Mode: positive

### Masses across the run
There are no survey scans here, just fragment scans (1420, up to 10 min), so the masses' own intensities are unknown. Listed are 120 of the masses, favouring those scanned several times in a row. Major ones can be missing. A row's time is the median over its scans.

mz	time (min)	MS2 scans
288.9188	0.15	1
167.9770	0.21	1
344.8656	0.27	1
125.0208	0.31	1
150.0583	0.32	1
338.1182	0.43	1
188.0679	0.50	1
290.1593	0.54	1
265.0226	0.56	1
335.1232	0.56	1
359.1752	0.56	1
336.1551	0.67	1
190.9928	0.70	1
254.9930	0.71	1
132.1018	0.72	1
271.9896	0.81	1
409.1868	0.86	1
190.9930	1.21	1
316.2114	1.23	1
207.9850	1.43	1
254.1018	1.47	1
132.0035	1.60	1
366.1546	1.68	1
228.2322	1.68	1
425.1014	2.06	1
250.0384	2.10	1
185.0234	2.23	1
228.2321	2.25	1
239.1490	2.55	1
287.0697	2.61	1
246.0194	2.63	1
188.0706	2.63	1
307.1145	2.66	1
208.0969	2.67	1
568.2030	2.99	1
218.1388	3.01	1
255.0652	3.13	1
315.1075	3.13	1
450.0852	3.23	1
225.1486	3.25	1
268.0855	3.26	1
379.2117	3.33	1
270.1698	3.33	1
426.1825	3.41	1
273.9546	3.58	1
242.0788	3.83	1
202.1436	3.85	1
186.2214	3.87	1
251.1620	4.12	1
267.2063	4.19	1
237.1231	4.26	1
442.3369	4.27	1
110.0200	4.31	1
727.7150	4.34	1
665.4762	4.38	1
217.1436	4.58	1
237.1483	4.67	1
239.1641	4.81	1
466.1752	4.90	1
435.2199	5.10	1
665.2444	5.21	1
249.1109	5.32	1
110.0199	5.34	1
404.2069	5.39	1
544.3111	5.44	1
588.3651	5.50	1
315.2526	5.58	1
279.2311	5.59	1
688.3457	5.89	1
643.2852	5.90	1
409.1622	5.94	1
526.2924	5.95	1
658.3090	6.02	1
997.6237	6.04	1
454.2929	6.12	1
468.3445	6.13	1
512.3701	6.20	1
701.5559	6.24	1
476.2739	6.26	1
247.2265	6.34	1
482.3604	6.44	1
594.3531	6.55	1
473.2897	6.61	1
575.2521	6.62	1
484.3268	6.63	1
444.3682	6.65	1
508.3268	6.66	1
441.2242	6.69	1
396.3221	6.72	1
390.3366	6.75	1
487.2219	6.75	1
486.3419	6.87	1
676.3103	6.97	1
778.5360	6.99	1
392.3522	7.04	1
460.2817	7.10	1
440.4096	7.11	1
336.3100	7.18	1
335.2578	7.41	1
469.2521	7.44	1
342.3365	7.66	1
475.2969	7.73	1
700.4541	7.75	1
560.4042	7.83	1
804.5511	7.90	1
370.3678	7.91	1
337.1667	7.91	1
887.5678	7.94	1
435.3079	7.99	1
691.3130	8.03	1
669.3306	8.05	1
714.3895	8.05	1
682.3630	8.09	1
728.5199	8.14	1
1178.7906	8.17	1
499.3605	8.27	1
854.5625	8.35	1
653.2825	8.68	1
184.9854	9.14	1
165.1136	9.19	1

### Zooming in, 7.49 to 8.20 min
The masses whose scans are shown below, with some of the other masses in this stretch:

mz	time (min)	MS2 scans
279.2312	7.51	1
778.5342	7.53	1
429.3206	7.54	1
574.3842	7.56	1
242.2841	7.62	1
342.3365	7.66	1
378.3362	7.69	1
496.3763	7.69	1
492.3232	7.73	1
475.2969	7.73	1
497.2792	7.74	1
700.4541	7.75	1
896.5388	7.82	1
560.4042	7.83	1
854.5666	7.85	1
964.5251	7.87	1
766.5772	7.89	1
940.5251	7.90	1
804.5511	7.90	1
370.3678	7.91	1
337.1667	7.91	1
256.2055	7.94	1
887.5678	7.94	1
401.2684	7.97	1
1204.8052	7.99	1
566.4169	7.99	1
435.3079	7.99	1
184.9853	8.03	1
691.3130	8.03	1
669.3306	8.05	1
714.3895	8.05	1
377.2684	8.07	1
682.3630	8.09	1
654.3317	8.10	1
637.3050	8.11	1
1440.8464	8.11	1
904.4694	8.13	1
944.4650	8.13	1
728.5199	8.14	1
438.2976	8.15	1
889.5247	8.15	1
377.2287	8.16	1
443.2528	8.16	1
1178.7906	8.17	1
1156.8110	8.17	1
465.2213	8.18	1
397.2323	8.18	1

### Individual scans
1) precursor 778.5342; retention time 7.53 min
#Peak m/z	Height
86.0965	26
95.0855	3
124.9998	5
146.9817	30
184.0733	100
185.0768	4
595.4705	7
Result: Composition C42H78NNaO8P+; not identified further. Class: Glycerophospholipids.
Assigned peaks: 146.9817 = C2H5NaO4P+ | 86.0965 = C5H12N+

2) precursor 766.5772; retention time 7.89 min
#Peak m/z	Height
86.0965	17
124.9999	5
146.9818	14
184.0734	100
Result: Composition C44H81NO7P+; not identified further. Class: Glycerophospholipids.
Assigned peaks: 184.0734 = C5H15NO4P+ | 124.9999 = C2H6O4P+ | 86.0965 = C5H12N+

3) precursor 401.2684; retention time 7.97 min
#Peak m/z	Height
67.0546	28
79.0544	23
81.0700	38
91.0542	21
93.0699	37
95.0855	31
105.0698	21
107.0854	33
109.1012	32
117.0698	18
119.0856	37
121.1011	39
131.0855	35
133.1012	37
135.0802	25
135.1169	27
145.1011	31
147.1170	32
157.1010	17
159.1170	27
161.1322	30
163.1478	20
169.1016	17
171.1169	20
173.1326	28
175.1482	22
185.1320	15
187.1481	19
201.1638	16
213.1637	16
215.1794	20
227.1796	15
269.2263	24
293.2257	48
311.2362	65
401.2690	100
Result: Composition C25H37O4+; not identified further.
Assigned peaks: 401.2690 = C25H37O4+ (precursor) | 311.2362 = C22H31O+ loss of C3H6O3 | 293.2257 = C22H29+ | 269.2263 = C20H29+ | 227.1796 = C17H23+ | 215.1794 = C16H23+ | 213.1637 = C16H21+ | 201.1638 = C15H21+ | 187.1481 = C14H19+ | 185.1320 = C14H17+ | 175.1482 = C13H19+ | 173.1326 = C13H17+ | 171.1169 = C13H15+ | 169.1016 = C13H13+ | 163.1478 = C12H19+ | 161.1322 = C12H17+ | 159.1170 = C12H15+ | 157.1010 = C12H13+ | 147.1170 = C11H15+ | 145.1011 = C11H13+ | 135.1169 = C10H15+ | 135.0802 = C9H11O+ | 133.1012 = C10H13+ | 131.0855 = C10H11+ | 121.1011 = C9H13+ | 119.0856 = C9H11+ | 117.0698 = C9H9+ | 109.1012 = C8H13+ | 107.0854 = C8H11+ | 105.0698 = C8H9+ | 95.0855 = C7H11+ | 93.0699 = C7H9+ | 91.0542 = C7H7+ | 81.0700 = C6H9+ | 79.0544 = C6H7+ | 67.0546 = C5H7+

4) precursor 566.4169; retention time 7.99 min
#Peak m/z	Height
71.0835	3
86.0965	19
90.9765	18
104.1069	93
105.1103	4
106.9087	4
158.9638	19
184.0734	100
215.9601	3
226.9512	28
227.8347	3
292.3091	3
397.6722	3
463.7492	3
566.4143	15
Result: Fragments are those of a lysophosphatidylcholine. Mass fits LPC 21:0, C29H60NO7P, as [M+H]+. The spectrum gives chain length, not branching or attachment site.
Assigned peaks: 566.4143 = C29H61NO7P+ (precursor) | 184.0734 = C5H15NO4P+ | 104.1069 = C5H14NO+ | 86.0965 = C5H12N+

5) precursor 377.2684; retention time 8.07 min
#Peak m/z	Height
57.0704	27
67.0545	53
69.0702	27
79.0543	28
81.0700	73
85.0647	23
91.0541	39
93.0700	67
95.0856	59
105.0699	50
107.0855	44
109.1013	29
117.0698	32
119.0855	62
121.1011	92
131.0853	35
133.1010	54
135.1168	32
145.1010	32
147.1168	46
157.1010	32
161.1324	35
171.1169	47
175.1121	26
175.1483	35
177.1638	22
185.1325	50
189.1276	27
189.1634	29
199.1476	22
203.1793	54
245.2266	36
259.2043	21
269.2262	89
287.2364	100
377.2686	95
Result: Composition C23H37O4+; not identified further.
Assigned peaks: 377.2686 = C23H37O4+ (precursor) | 287.2364 = C20H31O+ loss of C3H6O3 | 269.2262 = C20H29+ | 245.2266 = C18H29+ | 203.1793 = C15H23+ | 199.1476 = C15H19+ | 189.1634 = C14H21+ | 189.1276 = C13H17O+ | 185.1325 = C14H17+ | 177.1638 = C13H21+ | 175.1483 = C13H19+ | 175.1121 = C12H15O+ | 171.1169 = C13H15+ | 161.1324 = C12H17+ | 157.1010 = C12H13+ | 147.1168 = C11H15+ | 145.1010 = C11H13+ | 135.1168 = C10H15+ | 133.1010 = C10H13+ | 131.0853 = C10H11+ | 121.1011 = C9H13+ | 119.0855 = C9H11+ | 117.0698 = C9H9+ | 109.1013 = C8H13+ | 107.0855 = C8H11+ | 105.0699 = C8H9+ | 95.0856 = C7H11+ | 93.0700 = C7H9+ | 91.0541 = C7H7+ | 85.0647 = C5H9O+ | 81.0700 = C6H9+ | 79.0543 = C6H7+ | 69.0702 = C5H9+ | 67.0545 = C5H7+ | 57.0704 = C4H9+

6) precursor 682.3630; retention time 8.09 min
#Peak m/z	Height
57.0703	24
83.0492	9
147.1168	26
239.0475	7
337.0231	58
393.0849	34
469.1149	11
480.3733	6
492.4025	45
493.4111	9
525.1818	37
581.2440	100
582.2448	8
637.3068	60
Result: Candidate ion formulas, none certain: C35H58NO8P2+, score 0.21. Losses from the precursor: C2H7N to 637.3068. Fragments with one fitting formula: 147.1168 C11H15+, 83.0492 C5H7O+, 57.0703 C4H9+.

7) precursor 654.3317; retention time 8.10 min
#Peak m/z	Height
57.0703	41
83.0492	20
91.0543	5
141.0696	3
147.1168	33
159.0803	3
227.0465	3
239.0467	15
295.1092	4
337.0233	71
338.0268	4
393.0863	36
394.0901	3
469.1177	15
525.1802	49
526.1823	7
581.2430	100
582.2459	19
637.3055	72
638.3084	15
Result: [M+NH4]+ of C33H50O8P2; best candidate, uncertain: CC(C)(C)c1ccc(OP2(=O)OCC3(CO2)COP(=O)(Oc2ccc(C(C)(C)C)cc2C(C)(C)C)OC3)c(C(C)(C)C)c1.
Possible structures for C33H50O8P2 [M+NH4]+ (probability): CC(C)(C)c1ccc(OP2(=O)OCC3(CO2)COP(=O)(Oc2ccc(C(C)(C)C)cc2C(C)(C)C)OC3)c(C(C)(C)C)c1 0.64 | none of these 0.36
Assigned peaks: 637.3055 = C33H51O8P2+ loss of NH3 | 581.2430 = C29H43O8P2+ loss of C4H11N | 525.1802 = C25H35O8P2+ | 469.1177 = C21H27O8P2+ | 393.0863 = C15H23O8P2+ | 337.0233 = C11H15O8P2+ | 239.0467 = C11H12O4P+ | 147.1168 = C11H15+ | 91.0543 = C7H7+ | 83.0492 = C5H7O+ | 57.0703 = C4H9+

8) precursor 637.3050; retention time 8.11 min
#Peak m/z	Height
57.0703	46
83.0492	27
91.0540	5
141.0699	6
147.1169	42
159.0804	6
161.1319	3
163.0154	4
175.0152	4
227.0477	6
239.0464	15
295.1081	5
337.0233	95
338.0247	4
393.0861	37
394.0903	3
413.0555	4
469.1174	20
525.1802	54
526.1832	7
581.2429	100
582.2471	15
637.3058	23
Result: Appears at about the same time as scan 7, and together they fit one molecule, C33H50O8P2, as [M+NH4]+ there and [M+H]+ here. So this ion is probably C33H51O8P2+.
Possible structures for C33H50O8P2 [M+H]+ (probability): CC(C)(C)c1ccc(OP2(=O)OCC3(CO2)COP(=O)(Oc2ccc(C(C)(C)C)cc2C(C)(C)C)OC3)c(C(C)(C)C)c1 0.49 | none of these 0.51
Assigned peaks: 637.3058 = C33H51O8P2+ (precursor) | 581.2429 = C29H43O8P2+ loss of C4H8 | 525.1802 = C25H35O8P2+ | 469.1174 = C21H27O8P2+ | 393.0861 = C15H23O8P2+ | 337.0233 = C11H15O8P2+ | 295.1081 = C8H25O7P2+ | 239.0464 = C11H12O4P+ | 227.0477 = C10H12O4P+ | 159.0804 = C11H11O+ | 147.1169 = C11H15+ | 141.0699 = C11H9+ | 91.0540 = C7H7+ | 83.0492 = C5H7O+ | 57.0703 = C4H9+

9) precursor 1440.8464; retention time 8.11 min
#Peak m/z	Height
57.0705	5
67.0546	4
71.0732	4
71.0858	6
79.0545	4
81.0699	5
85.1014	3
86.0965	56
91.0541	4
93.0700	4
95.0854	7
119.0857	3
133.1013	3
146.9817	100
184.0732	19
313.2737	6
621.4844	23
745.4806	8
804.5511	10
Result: Fragments with one fitting formula: 95.0854 C7H11+, 86.0965 C5H12N+, 81.0699 C6H9+, 71.0858 C5H11+.

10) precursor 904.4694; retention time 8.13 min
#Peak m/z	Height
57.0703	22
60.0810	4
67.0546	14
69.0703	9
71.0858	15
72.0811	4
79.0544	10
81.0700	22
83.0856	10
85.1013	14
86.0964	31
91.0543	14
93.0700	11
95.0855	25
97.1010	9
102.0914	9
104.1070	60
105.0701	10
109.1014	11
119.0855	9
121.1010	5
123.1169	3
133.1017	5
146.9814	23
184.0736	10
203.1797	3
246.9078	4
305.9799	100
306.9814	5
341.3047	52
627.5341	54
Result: Fragments with one fitting formula: 119.0855 C9H11+, 109.1014 C8H13+, 105.0701 C8H9+, 104.1070 C5H14NO+, 102.0914 C5H12NO+, 97.1010 C7H13+, 95.0855 C7H11+, 93.0700 C7H9+, 91.0543 C7H7+, 86.0964 C5H12N+, 85.1013 C6H13+, 83.0856 C6H11+, 81.0700 C6H9+, 79.0544 C6H7+, 71.0858 C5H11+, 69.0703 C5H9+, 67.0546 C5H7+, 57.0703 C4H9+. Commonly read as 104.1070 (choline), though other structures fit.

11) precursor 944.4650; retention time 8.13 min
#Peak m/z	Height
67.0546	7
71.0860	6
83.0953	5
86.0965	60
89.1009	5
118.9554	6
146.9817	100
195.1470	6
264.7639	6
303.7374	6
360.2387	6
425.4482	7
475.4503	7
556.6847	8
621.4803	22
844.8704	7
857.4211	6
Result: Fragments with one fitting formula: 86.0965 C5H12N+, 71.0860 C5H11+, 67.0546 C5H7+. Commonly read as 86.0965 (leucine or isoleucine immonium), though other structures fit.

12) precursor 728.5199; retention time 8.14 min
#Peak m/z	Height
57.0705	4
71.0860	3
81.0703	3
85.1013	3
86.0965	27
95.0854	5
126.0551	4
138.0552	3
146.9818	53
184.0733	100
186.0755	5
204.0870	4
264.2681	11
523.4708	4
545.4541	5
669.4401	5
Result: Ion formula probably C38H76NNaO8P+. Class: Glycerophospholipids.
Assigned peaks: 545.4541 = C33H62NaO4+ | 264.2681 = C18H34N+ | 146.9818 = C2H5NaO4P+ | 95.0854 = C7H11+ | 86.0965 = C5H12N+ | 57.0705 = C4H9+

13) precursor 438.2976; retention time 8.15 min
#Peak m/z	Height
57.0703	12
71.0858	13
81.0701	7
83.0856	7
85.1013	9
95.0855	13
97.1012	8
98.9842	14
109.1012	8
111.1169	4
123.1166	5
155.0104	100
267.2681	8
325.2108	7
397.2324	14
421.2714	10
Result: Composition C21H45NO6P+; not identified further.
Possible structures for C21H41O6P [M+NH4]+ (probability): CPA(18:0/0:0), CCCCCCCCCCCCCCCCCC(=O)OCC1COP(=O)(O)O1 0.45 | CCCCCCCC=CCCCCCCCCC1OCC(COP(=O)(O)O)O1 0.03 | none of these 0.52
Assigned peaks: 421.2714 = C21H42O6P+ loss of NH3 | 267.2681 = C18H35O+ | 155.0104 = C3H8O5P+ | 123.1166 = C9H15+ | 111.1169 = C8H15+ | 109.1012 = C8H13+ | 98.9842 = H4O4P+ | 97.1012 = C7H13+ | 95.0855 = C7H11+ | 85.1013 = C6H13+ | 83.0856 = C6H11+ | 81.0701 = C6H9+ | 71.0858 = C5H11+ | 57.0703 = C4H9+

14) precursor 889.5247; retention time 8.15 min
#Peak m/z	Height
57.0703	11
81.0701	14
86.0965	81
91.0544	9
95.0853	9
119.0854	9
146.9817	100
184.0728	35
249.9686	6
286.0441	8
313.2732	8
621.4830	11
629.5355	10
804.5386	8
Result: Fragments with one fitting formula: 119.0854 C9H11+, 95.0853 C7H11+, 91.0544 C7H7+, 86.0965 C5H12N+, 81.0701 C6H9+, 57.0703 C4H9+.

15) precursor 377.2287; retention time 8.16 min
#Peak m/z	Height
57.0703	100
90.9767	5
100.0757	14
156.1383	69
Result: Candidate ion formulas, none certain: C17H33N2O7+, score 0.19. Fragments with one fitting formula: 156.1383 C9H18NO+, 100.0757 C5H10NO+, 57.0703 C4H9+.

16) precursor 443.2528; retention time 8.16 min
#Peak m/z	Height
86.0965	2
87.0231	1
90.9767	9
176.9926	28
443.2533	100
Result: Ion formula probably C21H41NaO6P+. Class: Glycerophospholipids.
Assigned peaks: 443.2533 = C21H41NaO6P+ (precursor) | 176.9926 = C3H7NaO5P+

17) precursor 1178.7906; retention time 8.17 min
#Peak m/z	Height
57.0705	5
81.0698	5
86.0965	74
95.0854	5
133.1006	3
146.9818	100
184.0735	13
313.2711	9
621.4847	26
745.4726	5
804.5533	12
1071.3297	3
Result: Fragments with one fitting formula: 95.0854 C7H11+, 86.0965 C5H12N+, 81.0698 C6H9+.

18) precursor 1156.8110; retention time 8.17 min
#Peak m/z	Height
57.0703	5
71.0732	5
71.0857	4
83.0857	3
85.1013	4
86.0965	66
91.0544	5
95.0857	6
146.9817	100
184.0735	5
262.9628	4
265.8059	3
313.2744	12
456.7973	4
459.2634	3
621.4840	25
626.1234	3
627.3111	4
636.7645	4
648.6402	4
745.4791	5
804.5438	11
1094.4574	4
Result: Fragments with one fitting formula: 95.0857 C7H11+, 86.0965 C5H12N+, 57.0703 C4H9+.

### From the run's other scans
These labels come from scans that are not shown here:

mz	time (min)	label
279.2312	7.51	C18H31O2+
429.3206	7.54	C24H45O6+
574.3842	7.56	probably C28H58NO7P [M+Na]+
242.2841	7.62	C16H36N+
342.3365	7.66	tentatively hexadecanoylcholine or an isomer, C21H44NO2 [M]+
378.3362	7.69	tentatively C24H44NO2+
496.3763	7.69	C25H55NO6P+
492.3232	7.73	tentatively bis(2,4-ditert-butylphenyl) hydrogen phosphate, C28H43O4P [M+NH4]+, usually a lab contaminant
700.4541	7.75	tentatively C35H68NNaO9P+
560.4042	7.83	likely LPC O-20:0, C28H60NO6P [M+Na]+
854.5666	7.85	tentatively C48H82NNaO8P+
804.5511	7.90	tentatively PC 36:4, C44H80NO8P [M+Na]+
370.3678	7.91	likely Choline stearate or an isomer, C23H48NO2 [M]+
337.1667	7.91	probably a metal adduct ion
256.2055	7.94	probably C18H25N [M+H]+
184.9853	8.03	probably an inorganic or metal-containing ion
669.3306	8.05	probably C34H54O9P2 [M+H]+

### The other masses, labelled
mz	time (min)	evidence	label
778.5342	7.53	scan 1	C42H78NNaO8P+
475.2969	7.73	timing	probably [M+H]+ of the molecule that gives 492.3232 (C28H43O4P), usually a lab contaminant
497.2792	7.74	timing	probably [M+Na]+ of the molecule that gives 492.3232 (C28H43O4P), usually a lab contaminant
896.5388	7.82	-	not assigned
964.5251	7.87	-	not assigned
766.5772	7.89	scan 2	C44H81NO7P+
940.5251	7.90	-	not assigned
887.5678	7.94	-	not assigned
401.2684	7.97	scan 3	C25H37O4+
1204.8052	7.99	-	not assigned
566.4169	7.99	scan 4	LPC 21:0, C29H60NO7P [M+H]+
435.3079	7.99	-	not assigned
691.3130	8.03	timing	probably [M+Na]+ of the molecule that gives 669.3306 (C34H54O9P2)
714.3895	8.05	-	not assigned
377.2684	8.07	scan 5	C23H37O4+
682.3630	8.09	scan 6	not assigned
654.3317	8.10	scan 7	tentatively CC(C)(C)c1ccc(OP2(=O)OCC3(CO2)COP(=O)(Oc2ccc(C(C)(C)C)cc2C(C)(C)C)OC3)c(C(C)(C)C)c1, C33H50O8P2 [M+NH4]+, usually a lab contaminant
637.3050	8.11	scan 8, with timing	probably [M+H]+ of the molecule that gives 654.3317 (C33H50O8P2), usually a lab contaminant
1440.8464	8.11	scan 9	not assigned
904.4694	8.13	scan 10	not assigned
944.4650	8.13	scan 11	not assigned
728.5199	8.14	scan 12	tentatively C38H76NNaO8P+
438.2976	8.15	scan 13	C21H45NO6P+
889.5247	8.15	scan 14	not assigned
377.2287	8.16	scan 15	not assigned
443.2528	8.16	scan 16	tentatively C21H41NaO6P+
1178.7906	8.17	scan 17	not assigned
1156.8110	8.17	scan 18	not assigned
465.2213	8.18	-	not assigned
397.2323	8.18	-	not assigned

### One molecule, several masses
- At 7.73 min, 3 masses probably come from one molecule, tentatively bis(2,4-ditert-butylphenyl) hydrogen phosphate (C28H43O4P), usually a lab contaminant: 492.3232 [M+NH4]+, 475.2969 [M+H]+ and 497.2792 [M+Na]+.
- At 8.05 min, 2 masses probably come from one molecule, C34H54O9P2: 669.3306 [M+H]+ and 691.3130 [M+Na]+.
- At 8.10 min, 2 masses probably come from one molecule, tentatively CC(C)(C)c1ccc(OP2(=O)OCC3(CO2)COP(=O)(Oc2ccc(C(C)(C)C)cc2C(C)(C)C)OC3)c(C(C)(C)C)c1 (C33H50O8P2), usually a lab contaminant: 654.3317 [M+NH4]+ and 637.3050 [M+H]+.